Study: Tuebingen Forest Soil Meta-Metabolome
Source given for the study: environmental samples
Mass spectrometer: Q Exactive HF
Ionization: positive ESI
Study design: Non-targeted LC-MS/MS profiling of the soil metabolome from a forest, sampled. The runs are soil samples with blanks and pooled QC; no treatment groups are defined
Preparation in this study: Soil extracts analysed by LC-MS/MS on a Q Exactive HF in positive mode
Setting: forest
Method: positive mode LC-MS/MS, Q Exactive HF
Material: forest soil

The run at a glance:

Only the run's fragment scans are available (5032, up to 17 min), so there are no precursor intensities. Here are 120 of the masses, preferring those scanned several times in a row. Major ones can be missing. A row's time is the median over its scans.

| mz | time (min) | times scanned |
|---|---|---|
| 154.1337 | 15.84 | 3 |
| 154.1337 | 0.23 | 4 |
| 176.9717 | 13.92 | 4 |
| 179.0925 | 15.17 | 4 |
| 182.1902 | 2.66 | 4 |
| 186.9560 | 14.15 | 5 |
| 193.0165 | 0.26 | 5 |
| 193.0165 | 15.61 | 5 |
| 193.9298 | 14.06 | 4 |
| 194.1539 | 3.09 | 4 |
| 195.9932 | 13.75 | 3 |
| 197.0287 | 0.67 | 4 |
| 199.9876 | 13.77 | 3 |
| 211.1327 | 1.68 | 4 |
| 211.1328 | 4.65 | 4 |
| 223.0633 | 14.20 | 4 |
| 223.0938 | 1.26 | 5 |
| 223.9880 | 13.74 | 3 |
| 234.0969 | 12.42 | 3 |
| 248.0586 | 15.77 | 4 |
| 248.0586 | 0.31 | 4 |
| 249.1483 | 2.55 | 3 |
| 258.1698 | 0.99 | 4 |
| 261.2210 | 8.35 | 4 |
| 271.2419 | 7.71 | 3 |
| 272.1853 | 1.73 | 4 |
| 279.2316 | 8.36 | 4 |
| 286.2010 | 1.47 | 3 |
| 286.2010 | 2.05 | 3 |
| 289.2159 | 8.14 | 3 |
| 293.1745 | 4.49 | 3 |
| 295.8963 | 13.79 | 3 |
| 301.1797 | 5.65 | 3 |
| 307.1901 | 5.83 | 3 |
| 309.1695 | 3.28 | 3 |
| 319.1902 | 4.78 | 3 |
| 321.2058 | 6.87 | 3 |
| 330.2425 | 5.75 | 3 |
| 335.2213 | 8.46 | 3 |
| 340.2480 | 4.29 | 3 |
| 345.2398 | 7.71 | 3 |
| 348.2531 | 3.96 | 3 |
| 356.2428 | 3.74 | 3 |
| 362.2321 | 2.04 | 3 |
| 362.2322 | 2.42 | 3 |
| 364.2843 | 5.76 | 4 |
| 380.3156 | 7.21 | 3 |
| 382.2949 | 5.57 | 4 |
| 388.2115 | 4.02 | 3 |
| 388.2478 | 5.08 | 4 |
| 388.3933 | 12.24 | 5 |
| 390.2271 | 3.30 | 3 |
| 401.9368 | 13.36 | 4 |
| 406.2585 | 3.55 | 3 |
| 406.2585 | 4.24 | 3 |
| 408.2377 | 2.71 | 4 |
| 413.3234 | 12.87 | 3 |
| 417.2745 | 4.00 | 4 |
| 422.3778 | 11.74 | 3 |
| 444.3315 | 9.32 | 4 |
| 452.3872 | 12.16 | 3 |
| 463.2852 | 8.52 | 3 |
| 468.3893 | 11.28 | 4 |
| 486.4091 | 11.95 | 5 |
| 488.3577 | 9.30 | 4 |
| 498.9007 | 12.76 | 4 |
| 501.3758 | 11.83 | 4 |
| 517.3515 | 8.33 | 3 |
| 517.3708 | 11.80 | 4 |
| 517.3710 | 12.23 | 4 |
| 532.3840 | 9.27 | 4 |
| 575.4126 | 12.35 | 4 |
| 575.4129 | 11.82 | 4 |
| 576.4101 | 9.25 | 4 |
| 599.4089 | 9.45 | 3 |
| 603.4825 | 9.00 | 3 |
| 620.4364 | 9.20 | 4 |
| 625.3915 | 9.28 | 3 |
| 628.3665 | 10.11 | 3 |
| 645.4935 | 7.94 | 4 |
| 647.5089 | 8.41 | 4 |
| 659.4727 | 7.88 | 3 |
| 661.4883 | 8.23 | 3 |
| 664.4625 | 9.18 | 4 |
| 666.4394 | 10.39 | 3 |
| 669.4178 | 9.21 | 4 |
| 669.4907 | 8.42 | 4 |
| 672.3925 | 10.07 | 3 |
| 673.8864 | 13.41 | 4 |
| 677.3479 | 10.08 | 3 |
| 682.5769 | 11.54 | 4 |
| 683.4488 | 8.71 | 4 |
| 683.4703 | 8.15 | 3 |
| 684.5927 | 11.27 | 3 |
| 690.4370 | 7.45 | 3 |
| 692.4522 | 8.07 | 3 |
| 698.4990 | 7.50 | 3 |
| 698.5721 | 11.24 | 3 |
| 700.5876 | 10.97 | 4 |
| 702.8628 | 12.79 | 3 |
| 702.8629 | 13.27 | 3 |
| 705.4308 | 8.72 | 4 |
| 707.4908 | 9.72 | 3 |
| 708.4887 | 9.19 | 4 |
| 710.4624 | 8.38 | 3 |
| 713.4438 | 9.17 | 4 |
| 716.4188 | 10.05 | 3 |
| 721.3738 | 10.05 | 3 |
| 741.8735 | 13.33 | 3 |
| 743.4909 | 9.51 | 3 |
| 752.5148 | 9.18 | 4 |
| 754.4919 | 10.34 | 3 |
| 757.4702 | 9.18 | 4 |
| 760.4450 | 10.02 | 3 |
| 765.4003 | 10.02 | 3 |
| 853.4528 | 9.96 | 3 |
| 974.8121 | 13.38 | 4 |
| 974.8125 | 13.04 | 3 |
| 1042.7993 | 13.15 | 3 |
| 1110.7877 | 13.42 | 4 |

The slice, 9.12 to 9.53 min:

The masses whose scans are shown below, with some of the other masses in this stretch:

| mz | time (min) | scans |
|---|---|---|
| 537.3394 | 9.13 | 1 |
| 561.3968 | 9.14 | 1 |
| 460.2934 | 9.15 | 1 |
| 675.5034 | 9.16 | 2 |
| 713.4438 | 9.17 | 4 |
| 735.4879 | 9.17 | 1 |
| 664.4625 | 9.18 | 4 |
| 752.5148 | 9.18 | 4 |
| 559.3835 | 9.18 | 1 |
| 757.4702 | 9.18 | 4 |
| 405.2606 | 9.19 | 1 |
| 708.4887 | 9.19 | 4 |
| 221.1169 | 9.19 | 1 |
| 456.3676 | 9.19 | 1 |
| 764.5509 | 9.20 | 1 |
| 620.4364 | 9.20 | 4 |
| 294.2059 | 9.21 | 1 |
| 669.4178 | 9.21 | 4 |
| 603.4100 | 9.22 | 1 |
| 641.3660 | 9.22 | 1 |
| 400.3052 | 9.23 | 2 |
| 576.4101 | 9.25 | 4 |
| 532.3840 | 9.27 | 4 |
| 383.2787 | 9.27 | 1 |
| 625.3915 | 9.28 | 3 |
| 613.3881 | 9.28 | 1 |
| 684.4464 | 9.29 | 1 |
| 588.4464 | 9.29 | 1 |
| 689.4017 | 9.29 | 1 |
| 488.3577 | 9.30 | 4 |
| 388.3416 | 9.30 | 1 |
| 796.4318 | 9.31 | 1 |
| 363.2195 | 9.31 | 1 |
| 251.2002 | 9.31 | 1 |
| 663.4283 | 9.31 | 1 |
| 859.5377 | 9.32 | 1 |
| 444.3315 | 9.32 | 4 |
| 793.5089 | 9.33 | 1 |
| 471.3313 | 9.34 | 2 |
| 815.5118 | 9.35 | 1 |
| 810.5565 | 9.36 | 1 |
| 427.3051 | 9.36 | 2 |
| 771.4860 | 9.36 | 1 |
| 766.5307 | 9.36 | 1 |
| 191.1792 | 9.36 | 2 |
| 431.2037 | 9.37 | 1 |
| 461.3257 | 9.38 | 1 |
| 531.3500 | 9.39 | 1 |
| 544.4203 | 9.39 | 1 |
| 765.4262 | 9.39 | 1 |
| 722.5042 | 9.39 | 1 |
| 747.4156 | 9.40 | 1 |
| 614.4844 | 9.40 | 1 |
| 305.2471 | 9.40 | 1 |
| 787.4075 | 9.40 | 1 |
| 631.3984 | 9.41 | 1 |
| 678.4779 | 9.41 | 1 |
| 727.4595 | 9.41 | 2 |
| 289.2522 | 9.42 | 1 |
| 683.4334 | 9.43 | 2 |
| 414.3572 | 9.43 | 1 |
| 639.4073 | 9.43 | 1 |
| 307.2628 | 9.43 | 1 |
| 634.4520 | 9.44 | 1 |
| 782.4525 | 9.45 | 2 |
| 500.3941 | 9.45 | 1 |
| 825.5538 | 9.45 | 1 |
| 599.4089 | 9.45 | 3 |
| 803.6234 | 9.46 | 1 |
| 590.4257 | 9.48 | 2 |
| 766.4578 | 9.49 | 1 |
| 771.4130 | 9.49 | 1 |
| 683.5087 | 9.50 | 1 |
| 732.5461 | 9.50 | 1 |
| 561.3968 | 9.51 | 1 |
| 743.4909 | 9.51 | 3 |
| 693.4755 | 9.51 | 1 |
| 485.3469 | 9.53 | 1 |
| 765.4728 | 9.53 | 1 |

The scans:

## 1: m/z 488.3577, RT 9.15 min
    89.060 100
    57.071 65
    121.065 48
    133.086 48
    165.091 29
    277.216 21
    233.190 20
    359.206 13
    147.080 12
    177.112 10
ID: [M+NH4]+ of C26H46O7, probably CC(C)(C)CC(C)(C)c1ccc(OCCOCCOCCOCCOCCOCCO)cc1.
Annotated peaks:
359.206 = C18H31O7+ from *c1ccc(OCCOCCOCCOCCOCCOCCO)cc1
233.190 = C16H25O+ from *CCOc1ccc(C(C)(C)CC(C)(C)C)cc1
165.091 = C10H13O2+
121.065 = C8H9O+
57.071 = C4H9+ from *C(C)(C)C
Chance of each structure for C26H46O7 [M+NH4]+:
CC(C)(C)CC(C)(C)c1ccc(OCCOCCOCCOCCOCCOCCO)cc1 (77%)
other (23%)

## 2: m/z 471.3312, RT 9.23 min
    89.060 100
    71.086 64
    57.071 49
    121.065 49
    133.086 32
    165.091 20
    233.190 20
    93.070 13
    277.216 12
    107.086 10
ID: Comes out with scan 1, and the two masses fit one molecule, C26H46O7, as [M+NH4]+ there and [M+H]+ here. So this ion is probably C26H47O7+.
Annotated peaks:
277.216 = C18H29O2+
233.190 = C16H25O+
165.091 = C10H13O2+
121.065 = C8H9O+
107.086 = C8H11+
93.070 = C7H9+
71.086 = C5H11+
57.071 = C4H9+
Chance of each structure for C26H46O7 [M+H]+:
CC(C)(C)CC(C)(C)c1ccc(OCCOCCOCCOCCOCCOCCO)cc1 (47%)
CCCCCCCCc1ccc(OCCOCCOCCOCCOCCOCCO)cc1 (4%)
other (49%)

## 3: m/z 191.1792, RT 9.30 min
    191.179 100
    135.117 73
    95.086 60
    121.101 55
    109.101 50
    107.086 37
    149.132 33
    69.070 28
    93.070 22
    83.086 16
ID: Composition C14H23+; not identified further.
Annotated peaks:
191.179 = C14H23+ (precursor)
149.132 = C11H17+ (C3H6 lost)
109.101 = C8H13+ (C6H10 lost)
107.086 = C8H11+ (C6H12 lost)
95.086 = C7H11+ (C7H12 lost)
93.070 = C7H9+ (C7H14 lost)
83.086 = C6H11+
69.070 = C5H9+

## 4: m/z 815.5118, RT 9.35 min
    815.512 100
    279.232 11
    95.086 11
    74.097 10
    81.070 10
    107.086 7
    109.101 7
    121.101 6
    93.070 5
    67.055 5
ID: By mass alone: 109.101 C8H13+, 107.086 C8H11+, 95.086 C7H11+, 93.070 C7H9+, 81.070 C6H9+. No confident formula. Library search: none.

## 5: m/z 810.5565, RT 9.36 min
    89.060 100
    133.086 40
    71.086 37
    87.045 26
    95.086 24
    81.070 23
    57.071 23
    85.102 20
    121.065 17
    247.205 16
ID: C41H80NO14+; most likely C41H76O14 as [M+NH4]+. No structure assigned.
Annotated peaks:
247.205 = C17H27O+
121.065 = C8H9O+
95.086 = C7H11+
89.060 = C4H9O2+
87.045 = C4H7O2+
85.102 = C6H13+
81.070 = C6H9+
71.086 = C5H11+
57.071 = C4H9+
Chance of each structure for C41H76O14 [M+NH4]+:
CCCCCCCCCc1ccc(OCCOCCOCCOCCOCCOCCOCCOCCOCCOCCOCCOCCOCCO)cc1 (44%)
other (56%)

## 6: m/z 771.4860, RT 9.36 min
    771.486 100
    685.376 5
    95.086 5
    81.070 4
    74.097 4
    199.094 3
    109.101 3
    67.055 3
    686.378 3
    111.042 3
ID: Composition C39H72NaO13+; not identified further. Likely class: Phenol ethers. Another ion of the same compound would help confirm this.
Annotated peaks:
771.486 = C39H72NaO13+ (precursor)
199.094 = C8H16NaO4+
111.042 = C4H8NaO2+
109.101 = C8H13+
95.086 = C7H11+
81.070 = C6H9+
67.055 = C5H7+

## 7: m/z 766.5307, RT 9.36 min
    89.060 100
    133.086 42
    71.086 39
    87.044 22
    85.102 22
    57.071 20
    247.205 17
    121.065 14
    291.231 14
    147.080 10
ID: Tentatively CCCCCCCCCc1ccc(OCCOCCOCCOCCOCCOCCOCCOCCOCCOCCOCCOCCO)cc1 or a related isomer (C39H72O13, [M+NH4]+).
Annotated peaks:
291.231 = C19H31O2+
247.205 = C17H27O+
121.065 = C8H9O+
89.060 = C4H9O2+
87.044 = C4H7O2+
85.102 = C6H13+
71.086 = C5H11+
57.071 = C4H9+
Chance of each structure for C39H72O13 [M+NH4]+:
CCCCCCCCCc1ccc(OCCOCCOCCOCCOCCOCCOCCOCCOCCOCCOCCOCCO)cc1 (34%)
CCCCCCC(C)(C)c1ccc(OCCOCCOCCOCCOCCOCCOCCOCCOCCOCCOCCOCCO)cc1 (10%)
CCC(C)CCC(CC)c1ccc(OCCOCCOCCOCCOCCOCCOCCOCCOCCOCCOCCOCCO)cc1 (6%)
CCCCC(CCCC)c1ccc(OCCOCCOCCOCCOCCOCCOCCOCCOCCOCCOCCOCCO)cc1 (3%)
other (47%)

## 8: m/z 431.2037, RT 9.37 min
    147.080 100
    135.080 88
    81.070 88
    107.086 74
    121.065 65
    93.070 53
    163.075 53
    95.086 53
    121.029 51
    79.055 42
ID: C22H32NaO7+; most likely C22H32O7 as [M+Na]+. No structure assigned.
Annotated peaks:
163.075 = C10H11O2+
135.080 = C9H11O+
121.065 = C8H9O+
121.029 = C7H5O2+
107.086 = C8H11+
95.086 = C7H11+
93.070 = C7H9+
81.070 = C6H9+
79.055 = C6H7+

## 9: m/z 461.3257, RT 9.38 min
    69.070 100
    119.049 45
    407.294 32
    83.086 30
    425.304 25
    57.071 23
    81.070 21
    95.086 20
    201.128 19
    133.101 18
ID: C28H45O5+; most likely C28H44O5 as [M+H]+. No structure assigned. Likely class: Steroids and steroid derivatives.
Annotated peaks:
201.128 = C14H17O+
119.049 = C8H7O+
95.086 = C7H11+
83.086 = C6H11+
81.070 = C6H9+
69.070 = C5H9+
57.071 = C4H9+

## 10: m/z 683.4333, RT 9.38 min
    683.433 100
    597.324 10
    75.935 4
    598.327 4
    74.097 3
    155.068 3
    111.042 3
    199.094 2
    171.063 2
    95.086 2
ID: Tentatively CCCCCCCCCc1ccc(OCCOCCOCCOCCOCCOCCOCCOCCOCCOCCO)cc1 or a related isomer (C35H64O11, [M+Na]+). Another ion of the same compound would help confirm this.
Annotated peaks:
683.433 = C35H64NaO11+ (precursor)
597.324 = C29H50NaO11+ (C6H14 lost)
199.094 = C8H16NaO4+
171.063 = C6H12NaO4+
155.068 = C6H12NaO3+
111.042 = C4H8NaO2+
95.086 = C7H11+

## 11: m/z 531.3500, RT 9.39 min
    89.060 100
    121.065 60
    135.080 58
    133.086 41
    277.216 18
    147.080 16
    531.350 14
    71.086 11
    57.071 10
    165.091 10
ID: Tentative composition C31H48NO6+. What was isolated is the M+1 isotope of that ion.

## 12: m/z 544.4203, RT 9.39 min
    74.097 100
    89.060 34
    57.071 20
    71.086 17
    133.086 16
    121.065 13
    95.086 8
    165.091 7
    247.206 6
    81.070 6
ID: Tentative composition C30H58NO7+. This spectrum alone may not be enough to confirm it.
Annotated peaks:
247.206 = C17H27O+
165.091 = C10H13O2+
121.065 = C8H9O+
95.086 = C7H11+
81.070 = C6H9+
71.086 = C5H11+
57.071 = C4H9+

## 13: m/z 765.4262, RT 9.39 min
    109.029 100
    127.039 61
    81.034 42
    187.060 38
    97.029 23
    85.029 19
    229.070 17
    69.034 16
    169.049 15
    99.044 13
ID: Tentative composition C37H65O16+.
Annotated peaks:
229.070 = C10H13O6+
187.060 = C8H11O5+
169.049 = C8H9O4+
127.039 = C6H7O3+
109.029 = C6H5O2+
99.044 = C5H7O2+
97.029 = C5H5O2+
85.029 = C4H5O2+
81.034 = C5H5O+
69.034 = C4H5O+

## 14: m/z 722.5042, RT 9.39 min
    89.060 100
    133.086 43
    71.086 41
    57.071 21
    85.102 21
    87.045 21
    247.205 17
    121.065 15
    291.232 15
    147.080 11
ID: Tentatively CCCCCCCCCc1ccc(OCCOCCOCCOCCOCCOCCOCCOCCOCCOCCOCCO)cc1 or a related isomer (C37H68O12, [M+NH4]+).
Annotated peaks:
291.232 = C19H31O2+
247.205 = C17H27O+
121.065 = C8H9O+
89.060 = C4H9O2+
87.045 = C4H7O2+
85.102 = C6H13+
71.086 = C5H11+
57.071 = C4H9+
Chance of each structure for C37H68O12 [M+NH4]+:
CCCCCCCCCc1ccc(OCCOCCOCCOCCOCCOCCOCCOCCOCCOCCOCCO)cc1 (37%)
CCCCCCC(C)(C)c1ccc(OCCOCCOCCOCCOCCOCCOCCOCCOCCOCCOCCO)cc1 (11%)
CCC(C)CCC(CC)c1ccc(OCCOCCOCCOCCOCCOCCOCCOCCOCCOCCOCCO)cc1 (6%)
other (46%)

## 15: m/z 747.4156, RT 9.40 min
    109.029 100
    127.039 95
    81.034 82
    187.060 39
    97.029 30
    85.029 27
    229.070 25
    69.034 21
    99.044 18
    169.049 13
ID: Tentative composition C37H63O15+. Another ion of the same compound would help confirm this.
Annotated peaks:
229.070 = C10H13O6+
187.060 = C8H11O5+
169.049 = C8H9O4+
127.039 = C6H7O3+
109.029 = C6H5O2+
99.044 = C5H7O2+
97.029 = C5H5O2+
85.029 = C4H5O2+
81.034 = C5H5O+
69.034 = C4H5O+

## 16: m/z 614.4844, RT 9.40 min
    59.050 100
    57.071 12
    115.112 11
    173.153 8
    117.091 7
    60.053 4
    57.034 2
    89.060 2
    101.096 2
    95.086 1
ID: C31H68NO10+; most likely C31H64O10 as [M+NH4]+. No structure assigned. Likely class: Organooxygen compounds.
Annotated peaks:
173.153 = C10H21O2+
117.091 = C6H13O2+
115.112 = C7H15O+
59.050 = C3H7O+
57.071 = C4H9+
Chance of each structure for C31H64O10 [M+NH4]+:
CCCCOCC(C)OCC(C)OCC(C)OCC(C)OCC(C)OCC(C)OCC(C)OCC(C)OCC(C)O (46%)
CCCCOC(C)COC(C)COC(C)COC(C)COC(C)COC(C)COC(C)COC(C)COC(C)CO (9%)
other (45%)

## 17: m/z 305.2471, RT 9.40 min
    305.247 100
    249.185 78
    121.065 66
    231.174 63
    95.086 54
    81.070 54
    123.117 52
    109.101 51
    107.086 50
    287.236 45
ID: Composition C20H33O2+; not identified further.
Annotated peaks:
305.247 = C20H33O2+ (precursor)
249.185 = C16H25O2+ (C4H8 lost)
231.174 = C16H23O+ (C4H10O lost)
121.065 = C8H9O+
109.101 = C8H13+
107.086 = C8H11+
95.086 = C7H11+
81.070 = C6H9+

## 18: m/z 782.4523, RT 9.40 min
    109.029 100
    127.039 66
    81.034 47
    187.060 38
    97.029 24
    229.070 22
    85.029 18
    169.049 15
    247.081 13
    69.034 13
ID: C37H68NO16+; most likely C37H64O16 as [M+NH4]+. No structure assigned.
Annotated peaks:
247.081 = C10H15O7+
229.070 = C10H13O6+
187.060 = C8H11O5+
169.049 = C8H9O4+
127.039 = C6H7O3+
109.029 = C6H5O2+
97.029 = C5H5O2+
85.029 = C4H5O2+
81.034 = C5H5O+
69.034 = C4H5O+

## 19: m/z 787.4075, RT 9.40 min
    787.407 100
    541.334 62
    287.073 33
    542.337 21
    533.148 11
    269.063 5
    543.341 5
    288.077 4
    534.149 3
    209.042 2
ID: Comes out with scan 18, and the two masses fit one molecule, C37H64O16, as [M+NH4]+ there and [M+Na]+ here. The ion is then C37H64NaO16+.
Annotated peaks:
787.407 = C37H64NaO16+ (precursor)
541.334 = C27H50NaO9+
533.148 = C20H30NaO15+
287.073 = C10H16NaO8+
269.063 = C10H14NaO7+

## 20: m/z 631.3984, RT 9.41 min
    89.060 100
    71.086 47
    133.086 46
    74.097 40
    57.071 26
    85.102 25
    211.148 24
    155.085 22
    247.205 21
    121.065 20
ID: By mass alone: 155.085 C12H11+, 121.065 C8H9O+, 89.060 C4H9O2+, 85.102 C6H13+. No confident formula. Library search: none.

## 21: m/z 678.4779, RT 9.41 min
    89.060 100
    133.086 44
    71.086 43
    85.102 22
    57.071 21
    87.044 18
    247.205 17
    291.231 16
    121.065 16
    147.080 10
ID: Appears at about the same time as scan 10, and the two masses fit one molecule, C35H64O11, as [M+Na]+ there and [M+NH4]+ here. Tentatively CCCCCCCCCc1ccc(OCCOCCOCCOCCOCCOCCOCCOCCOCCOCCO)cc1 or a related isomer (C35H64O11, [M+NH4]+).
Annotated peaks:
291.231 = C19H31O2+
247.205 = C17H27O+
121.065 = C8H9O+
89.060 = C4H9O2+
87.044 = C4H7O2+
85.102 = C6H13+
71.086 = C5H11+
57.071 = C4H9+
Chance of each structure for C35H64O11 [M+NH4]+:
CCCCCCCCCc1ccc(OCCOCCOCCOCCOCCOCCOCCOCCOCCOCCO)cc1 (17%)
CCCCCCC(C)(C)c1ccc(OCCOCCOCCOCCOCCOCCOCCOCCOCCOCCO)cc1 (14%)
CC(C)CC(C)CC(C)c1ccc(OCCOCCOCCOCCOCCOCCOCCOCCOCCOCCO)cc1 (6%)
other (63%)

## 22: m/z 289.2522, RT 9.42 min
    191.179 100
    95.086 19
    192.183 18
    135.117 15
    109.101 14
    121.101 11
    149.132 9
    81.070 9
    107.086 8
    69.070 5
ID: Composition C20H33O+; not identified further.
Annotated peaks:
191.179 = C14H23+ (C6H10O lost)
149.132 = C11H17+
109.101 = C8H13+
107.086 = C8H11+
95.086 = C7H11+
81.070 = C6H9+
69.070 = C5H9+

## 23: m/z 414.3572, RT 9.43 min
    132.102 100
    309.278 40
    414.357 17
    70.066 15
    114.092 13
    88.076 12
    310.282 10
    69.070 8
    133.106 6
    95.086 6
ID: Composition C24H48NO4+; not identified further. Likely class: Fatty Acyls.
Annotated peaks:
414.357 = C24H48NO4+ (precursor)
309.278 = C20H37O2+
132.102 = C6H14NO2+
114.092 = C6H12NO+
95.086 = C7H11+
88.076 = C4H10NO+
70.066 = C4H8N+
69.070 = C5H9+

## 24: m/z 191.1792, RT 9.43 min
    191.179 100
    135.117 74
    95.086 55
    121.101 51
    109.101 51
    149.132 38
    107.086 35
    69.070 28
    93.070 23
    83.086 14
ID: Composition C14H23+; not identified further.
Annotated peaks:
191.179 = C14H23+ (precursor)
149.132 = C11H17+ (C3H6 lost)
109.101 = C8H13+ (C6H10 lost)
107.086 = C8H11+ (C6H12 lost)
95.086 = C7H11+ (C7H12 lost)
93.070 = C7H9+ (C7H14 lost)
83.086 = C6H11+
69.070 = C5H9+

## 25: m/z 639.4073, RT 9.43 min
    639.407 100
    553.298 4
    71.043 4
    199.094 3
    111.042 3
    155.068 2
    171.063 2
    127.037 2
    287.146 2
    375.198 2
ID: Tentatively Nonoxynol-9, CCCCCCCCCc1ccc(OCCOCCOCCOCCOCCOCCOCCOCCOCCO)cc1 or a related isomer (C33H60O10, [M+Na]+). Another ion of the same compound would help confirm this.
Annotated peaks:
639.407 = C33H60NaO10+ (precursor)
553.298 = C27H46NaO10+ (C6H14 lost)
375.198 = C16H32NaO8+
287.146 = C12H24NaO6+
199.094 = C8H16NaO4+
171.063 = C6H12NaO4+
155.068 = C6H12NaO3+
127.037 = C4H8NaO3+
111.042 = C4H8NaO2+

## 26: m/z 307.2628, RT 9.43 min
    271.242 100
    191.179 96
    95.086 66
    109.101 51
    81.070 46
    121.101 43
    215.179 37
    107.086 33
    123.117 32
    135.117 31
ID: Composition C20H35O2+; not identified further.
Annotated peaks:
271.242 = C20H31+ (2 H2O lost)
191.179 = C14H23+
109.101 = C8H13+
107.086 = C8H11+
95.086 = C7H11+
81.070 = C6H9+

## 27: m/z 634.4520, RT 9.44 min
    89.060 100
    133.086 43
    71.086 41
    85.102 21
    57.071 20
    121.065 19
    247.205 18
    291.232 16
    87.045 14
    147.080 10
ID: Elutes with scan 25, and together they fit one molecule, C33H60O10, as [M+Na]+ there and [M+NH4]+ here. Nonoxynol-9, CCCCCCCCCc1ccc(OCCOCCOCCOCCOCCOCCOCCOCCOCCO)cc1 or a close isomer (C33H60O10, [M+NH4]+).
Annotated peaks:
291.232 = C19H31O2+
247.205 = C17H27O+
121.065 = C8H9O+
89.060 = C4H9O2+
87.045 = C4H7O2+
85.102 = C6H13+
71.086 = C5H11+
57.071 = C4H9+
Chance of each structure for C33H60O10 [M+NH4]+:
Nonoxynol-9, CCCCCCCCCc1ccc(OCCOCCOCCOCCOCCOCCOCCOCCOCCO)cc1 (47%)
CCC(C)CC(C)(CC)c1ccc(OCCOCCOCCOCCOCCOCCOCCOCCOCCO)cc1 (7%)
CCC(C)CCC(CC)c1ccc(OCCOCCOCCOCCOCCOCCOCCOCCOCCO)cc1 (5%)
CCCCCCC(C)(C)c1ccc(OCCOCCOCCOCCOCCOCCOCCOCCOCCO)cc1 (4%)
other (37%)

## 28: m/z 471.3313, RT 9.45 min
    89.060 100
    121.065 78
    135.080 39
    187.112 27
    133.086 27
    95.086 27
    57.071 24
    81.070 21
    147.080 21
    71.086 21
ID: This mass peaks at the same time as that of scan 1, and the two masses fit one molecule, C26H46O7, as [M+NH4]+ there and [M+H]+ here. So this ion is probably C26H47O7+.
Annotated peaks:
187.112 = C13H15O+
135.080 = C9H11O+
121.065 = C8H9O+
95.086 = C7H11+
81.070 = C6H9+
71.086 = C5H11+
57.071 = C4H9+
Chance of each structure for C26H46O7 [M+H]+:
CC(C)(C)CC(C)(C)c1ccc(OCCOCCOCCOCCOCCOCCO)cc1 (47%)
CCCCCCCCc1ccc(OCCOCCOCCOCCOCCOCCO)cc1 (4%)
other (49%)

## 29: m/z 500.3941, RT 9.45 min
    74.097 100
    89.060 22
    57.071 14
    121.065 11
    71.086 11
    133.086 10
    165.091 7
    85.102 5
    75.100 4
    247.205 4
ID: Composition C28H54NO6+; not identified further.
Annotated peaks:
165.091 = C10H13O2+
121.065 = C8H9O+
85.102 = C6H13+
71.086 = C5H11+
57.071 = C4H9+

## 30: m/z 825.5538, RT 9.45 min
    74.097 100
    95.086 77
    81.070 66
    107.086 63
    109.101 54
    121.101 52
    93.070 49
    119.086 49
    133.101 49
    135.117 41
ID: By mass alone: 119.086 C9H11+, 109.101 C8H13+, 107.086 C8H11+, 95.086 C7H11+, 93.070 C7H9+, 81.070 C6H9+, 74.097 C4H12N+. No confident formula. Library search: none.

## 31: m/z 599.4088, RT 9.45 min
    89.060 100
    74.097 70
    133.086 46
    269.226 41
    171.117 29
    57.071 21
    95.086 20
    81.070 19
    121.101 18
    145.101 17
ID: Tentative composition C40H55O4+. This scan alone may not settle the call.
Annotated peaks:
95.086 = C7H11+
81.070 = C6H9+
57.071 = C4H9+

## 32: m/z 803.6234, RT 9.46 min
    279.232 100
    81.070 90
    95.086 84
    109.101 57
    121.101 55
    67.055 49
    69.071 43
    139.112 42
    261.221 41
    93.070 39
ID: By mass alone: 139.112 C9H15O+, 109.101 C8H13+, 95.086 C7H11+, 93.070 C7H9+, 81.070 C6H9+. No confident formula. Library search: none.

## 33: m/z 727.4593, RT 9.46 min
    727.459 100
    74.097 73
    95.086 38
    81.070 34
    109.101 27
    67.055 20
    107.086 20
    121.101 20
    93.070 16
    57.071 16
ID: Elutes with scan 14, and together they fit one molecule, C37H68O12, as [M+NH4]+ there and [M+Na]+ here. So this ion is probably C37H68NaO12+.
Annotated peaks:
727.459 = C37H68NaO12+ (precursor)
109.101 = C8H13+
107.086 = C8H11+
95.086 = C7H11+
93.070 = C7H9+
81.070 = C6H9+
67.055 = C5H7+
57.071 = C4H9+

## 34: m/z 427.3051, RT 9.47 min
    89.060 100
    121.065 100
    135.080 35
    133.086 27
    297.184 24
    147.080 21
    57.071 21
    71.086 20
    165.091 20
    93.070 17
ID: Tentatively CC(C)(C)CC(C)(C)c1ccc(OCCOCCOCCOCCOCCO)cc1 (C24H42O6, [M+H]+).
Annotated peaks:
165.091 = C10H13O2+
135.080 = C9H11O+
121.065 = C8H9O+
93.070 = C7H9+
71.086 = C5H11+
57.071 = C4H9+
Chance of each structure for C24H42O6 [M+H]+:
CC(C)(C)CC(C)(C)c1ccc(OCCOCCOCCOCCOCCO)cc1 (54%)
CCCCCC(C)(C)c1ccc(OCCOCCOCCOCCOCCO)cc1 (3%)
other (43%)

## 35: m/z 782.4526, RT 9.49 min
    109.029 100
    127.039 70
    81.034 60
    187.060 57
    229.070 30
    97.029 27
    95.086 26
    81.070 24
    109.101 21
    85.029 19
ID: C37H68NO16+; most likely C37H64O16 as [M+NH4]+. No structure assigned. This scan alone may not settle the call.
Annotated peaks:
229.070 = C10H13O6+
187.060 = C8H11O5+
127.039 = C6H7O3+
109.101 = C8H13+
109.029 = C6H5O2+
97.029 = C5H5O2+
95.086 = C7H11+
85.029 = C4H5O2+
81.070 = C6H9+
81.034 = C5H5O+

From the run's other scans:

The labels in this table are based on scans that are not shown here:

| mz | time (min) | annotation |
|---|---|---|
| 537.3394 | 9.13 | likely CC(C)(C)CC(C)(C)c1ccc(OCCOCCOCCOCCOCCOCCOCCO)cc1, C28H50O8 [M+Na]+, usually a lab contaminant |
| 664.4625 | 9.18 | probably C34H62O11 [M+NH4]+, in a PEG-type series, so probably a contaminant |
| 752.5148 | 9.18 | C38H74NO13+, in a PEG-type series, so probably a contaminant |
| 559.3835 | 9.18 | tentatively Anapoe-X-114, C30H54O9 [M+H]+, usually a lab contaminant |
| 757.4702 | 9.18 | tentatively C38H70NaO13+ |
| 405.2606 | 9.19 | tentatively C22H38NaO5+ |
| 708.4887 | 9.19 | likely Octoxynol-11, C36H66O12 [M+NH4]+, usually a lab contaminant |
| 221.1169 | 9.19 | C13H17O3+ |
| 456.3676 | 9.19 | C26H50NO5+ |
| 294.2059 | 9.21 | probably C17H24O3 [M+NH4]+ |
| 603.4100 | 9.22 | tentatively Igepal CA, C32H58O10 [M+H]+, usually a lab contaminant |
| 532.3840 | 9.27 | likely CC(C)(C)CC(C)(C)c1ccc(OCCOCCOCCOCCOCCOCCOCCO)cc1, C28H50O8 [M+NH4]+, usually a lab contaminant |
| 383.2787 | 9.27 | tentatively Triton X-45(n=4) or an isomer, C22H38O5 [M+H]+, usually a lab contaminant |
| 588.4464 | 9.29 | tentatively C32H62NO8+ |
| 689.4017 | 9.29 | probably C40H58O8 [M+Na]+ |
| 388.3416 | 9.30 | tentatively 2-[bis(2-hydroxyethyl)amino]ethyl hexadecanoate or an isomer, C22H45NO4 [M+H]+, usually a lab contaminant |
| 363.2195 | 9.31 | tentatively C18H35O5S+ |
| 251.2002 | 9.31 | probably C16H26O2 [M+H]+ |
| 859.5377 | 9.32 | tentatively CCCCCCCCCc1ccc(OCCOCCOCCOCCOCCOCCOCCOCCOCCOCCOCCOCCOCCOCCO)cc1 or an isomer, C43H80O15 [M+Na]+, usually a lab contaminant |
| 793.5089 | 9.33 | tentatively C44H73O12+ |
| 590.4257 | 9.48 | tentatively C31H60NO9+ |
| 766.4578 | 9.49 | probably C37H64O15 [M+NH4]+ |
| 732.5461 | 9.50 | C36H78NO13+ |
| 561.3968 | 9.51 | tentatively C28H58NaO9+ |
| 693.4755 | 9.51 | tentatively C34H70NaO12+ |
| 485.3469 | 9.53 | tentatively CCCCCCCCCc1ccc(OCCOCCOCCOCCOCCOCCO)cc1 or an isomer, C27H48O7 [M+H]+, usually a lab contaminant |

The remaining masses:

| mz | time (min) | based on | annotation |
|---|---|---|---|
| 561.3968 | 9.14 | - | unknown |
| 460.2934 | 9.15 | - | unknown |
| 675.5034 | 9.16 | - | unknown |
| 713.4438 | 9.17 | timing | probably [M+Na]+ of the molecule that gives 708.4887 (likely Octoxynol-11), usually a lab contaminant |
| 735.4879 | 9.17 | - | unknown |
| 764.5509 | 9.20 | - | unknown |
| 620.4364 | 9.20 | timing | probably [M+NH4]+ of the molecule that gives 603.4100 (tentatively Igepal CA), usually a lab contaminant |
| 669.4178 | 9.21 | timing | probably [M+Na]+ of the molecule that gives 664.4625 (C34H62O11), in a PEG-type series, so probably a contaminant |
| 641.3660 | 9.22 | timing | probably [M+K]+ of the molecule that gives 603.4100 (tentatively Igepal CA), usually a lab contaminant |
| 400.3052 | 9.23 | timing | probably [M+NH4]+ of the molecule that gives 383.2787 (tentatively Triton X-45(n=4) or an isomer), usually a lab contaminant |
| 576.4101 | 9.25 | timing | probably [M+NH4]+ of the molecule that gives 559.3835 (tentatively Anapoe-X-114), usually a lab contaminant |
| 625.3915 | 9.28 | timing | probably [M+Na]+ of the molecule that gives 603.4100 (tentatively Igepal CA), usually a lab contaminant |
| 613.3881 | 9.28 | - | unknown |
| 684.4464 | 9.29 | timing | probably [M+NH4]+ of the molecule that gives 689.4017 (C40H58O8) |
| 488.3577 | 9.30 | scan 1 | likely CC(C)(C)CC(C)(C)c1ccc(OCCOCCOCCOCCOCCOCCO)cc1, C26H46O7 [M+NH4]+, usually a lab contaminant |
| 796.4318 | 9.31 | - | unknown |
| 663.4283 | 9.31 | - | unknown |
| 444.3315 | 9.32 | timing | probably [M+NH4]+ of the molecule that gives 427.3051 (tentatively CC(C)(C)CC(C)(C)c1ccc(OCCOCCOCCOCCOCCO)cc1), usually a lab contaminant |
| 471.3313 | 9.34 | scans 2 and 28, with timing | probably [M+H]+ of the molecule that gives 488.3577 (C26H46O7), usually a lab contaminant |
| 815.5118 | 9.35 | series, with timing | probably [M+Na]+ of the molecule that gives 810.5565 (C41H76O14) |
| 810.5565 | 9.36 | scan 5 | probably C41H76O14 [M+NH4]+ |
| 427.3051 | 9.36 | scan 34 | tentatively CC(C)(C)CC(C)(C)c1ccc(OCCOCCOCCOCCOCCO)cc1, C24H42O6 [M+H]+, usually a lab contaminant |
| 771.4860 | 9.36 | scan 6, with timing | probably [M+Na]+ of the molecule that gives 766.5307 (C39H72O13), usually a lab contaminant |
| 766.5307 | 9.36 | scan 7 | tentatively CCCCCCCCCc1ccc(OCCOCCOCCOCCOCCOCCOCCOCCOCCOCCOCCOCCO)cc1 or an isomer, C39H72O13 [M+NH4]+, usually a lab contaminant |
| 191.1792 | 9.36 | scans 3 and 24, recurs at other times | C14H23+ (perhaps background, or a peak's tail) |
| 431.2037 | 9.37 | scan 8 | probably C22H32O7 [M+Na]+ |
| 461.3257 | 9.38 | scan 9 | probably C28H44O5 [M+H]+ |
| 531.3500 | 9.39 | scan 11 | perhaps an isotope peak of C31H48NO6+ |
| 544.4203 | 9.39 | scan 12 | tentatively C30H58NO7+ |
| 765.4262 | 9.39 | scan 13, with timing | probably [M+H]+ of the molecule that gives 782.4525 (C37H64O16) |
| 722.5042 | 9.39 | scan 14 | tentatively CCCCCCCCCc1ccc(OCCOCCOCCOCCOCCOCCOCCOCCOCCOCCOCCO)cc1 or an isomer, C37H68O12 [M+NH4]+, usually a lab contaminant |
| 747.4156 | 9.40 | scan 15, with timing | probably [M+H-H2O]+ of the molecule that gives 782.4525 (C37H64O16) |
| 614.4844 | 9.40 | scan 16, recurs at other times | probably C31H64O10 [M+NH4]+ (perhaps background, or a peak's tail) |
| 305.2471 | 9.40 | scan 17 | C20H33O2+ |
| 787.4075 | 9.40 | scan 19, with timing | probably [M+Na]+ of the molecule that gives 782.4525 (C37H64O16) |
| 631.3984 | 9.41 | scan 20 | unknown |
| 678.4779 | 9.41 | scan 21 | tentatively CCCCCCCCCc1ccc(OCCOCCOCCOCCOCCOCCOCCOCCOCCOCCO)cc1 or an isomer, C35H64O11 [M+NH4]+, usually a lab contaminant |
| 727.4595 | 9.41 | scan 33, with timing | probably [M+Na]+ of the molecule that gives 722.5042 (C37H68O12), usually a lab contaminant |
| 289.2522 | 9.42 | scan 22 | C20H33O+ |
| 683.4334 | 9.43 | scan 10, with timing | probably [M+Na]+ of the molecule that gives 678.4779 (C35H64O11), usually a lab contaminant |
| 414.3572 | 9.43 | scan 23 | C24H48NO4+ |
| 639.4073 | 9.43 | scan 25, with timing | probably [M+Na]+ of the molecule that gives 634.4520 (Nonoxynol-9 or an isomer), usually a lab contaminant |
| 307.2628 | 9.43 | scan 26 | C20H35O2+ |
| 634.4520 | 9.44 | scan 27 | Nonoxynol-9 or an isomer, C33H60O10 [M+NH4]+, usually a lab contaminant |
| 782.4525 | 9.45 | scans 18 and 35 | probably C37H64O16 [M+NH4]+ |
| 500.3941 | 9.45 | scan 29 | C28H54NO6+ |
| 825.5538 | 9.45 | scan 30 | unknown |
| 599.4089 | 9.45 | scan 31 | tentatively C40H55O4+ |
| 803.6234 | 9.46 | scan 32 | unknown |
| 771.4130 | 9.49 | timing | probably [M+Na]+ of the molecule that gives 766.4578 (C37H64O15) |
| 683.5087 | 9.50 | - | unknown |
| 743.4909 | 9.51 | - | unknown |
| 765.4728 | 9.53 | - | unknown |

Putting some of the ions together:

- At 9.18 min, 2 masses probably come from one molecule, C34H62O11, in a PEG-type series, so probably a contaminant: 664.4625 [M+NH4]+ and 669.4178 [M+Na]+.
- At 9.18 min, 2 masses probably come from one molecule, tentatively Anapoe-X-114 (C30H54O9), usually a lab contaminant: 559.3835 [M+H]+ and 576.4101 [M+NH4]+.
- At 9.19 min, 2 masses probably come from one molecule, likely Octoxynol-11 (C36H66O12), usually a lab contaminant: 708.4887 [M+NH4]+ and 713.4438 [M+Na]+.
- At 9.22 min, 4 masses probably come from one molecule, tentatively Igepal CA (C32H58O10), usually a lab contaminant: 603.4100 [M+H]+, 625.3915 [M+Na]+, 620.4364 [M+NH4]+ and 641.3660 [M+K]+.
- At 9.27 min, 2 masses probably come from one molecule, tentatively Triton X-45(n=4) or an isomer (C22H38O5), usually a lab contaminant: 383.2787 [M+H]+ and 400.3052 [M+NH4]+.
- At 9.29 min, 2 masses probably come from one molecule, C40H58O8: 689.4017 [M+Na]+ and 684.4464 [M+NH4]+.
- At 9.30 min, 2 masses probably come from one molecule, likely CC(C)(C)CC(C)(C)c1ccc(OCCOCCOCCOCCOCCOCCO)cc1 (C26H46O7), usually a lab contaminant: 488.3577 [M+NH4]+ and 471.3313 [M+H]+.
- At 9.36 min, 2 masses probably come from one molecule, C41H76O14: 810.5565 [M+NH4]+ and 815.5118 [M+Na]+.
- At 9.36 min, 2 masses probably come from one molecule, tentatively CC(C)(C)CC(C)(C)c1ccc(OCCOCCOCCOCCOCCO)cc1 (C24H42O6), usually a lab contaminant: 427.3051 [M+H]+ and 444.3315 [M+NH4]+.
- At 9.36 min, 2 masses probably come from one molecule, tentatively CCCCCCCCCc1ccc(OCCOCCOCCOCCOCCOCCOCCOCCOCCOCCOCCOCCO)cc1 or an isomer (C39H72O13), usually a lab contaminant: 766.5307 [M+NH4]+ and 771.4860 [M+Na]+.
- At 9.39 min, 2 masses probably come from one molecule, tentatively CCCCCCCCCc1ccc(OCCOCCOCCOCCOCCOCCOCCOCCOCCOCCOCCO)cc1 or an isomer (C37H68O12), usually a lab contaminant: 722.5042 [M+NH4]+ and 727.4595 [M+Na]+.
- At 9.41 min, 2 masses probably come from one molecule, tentatively CCCCCCCCCc1ccc(OCCOCCOCCOCCOCCOCCOCCOCCOCCOCCO)cc1 or an isomer (C35H64O11), usually a lab contaminant: 678.4779 [M+NH4]+ and 683.4334 [M+Na]+.
- At 9.44 min, 2 masses probably come from one molecule, Nonoxynol-9 or an isomer (C33H60O10), usually a lab contaminant: 634.4520 [M+NH4]+ and 639.4073 [M+Na]+.
- At 9.45 min, 4 masses probably come from one molecule, C37H64O16: 782.4525 [M+NH4]+, 765.4262 [M+H]+, 787.4075 [M+Na]+ and 747.4156 [M+H-H2O]+.
- At 9.49 min, 2 masses probably come from one molecule, C37H64O15: 766.4578 [M+NH4]+ and 771.4130 [M+Na]+.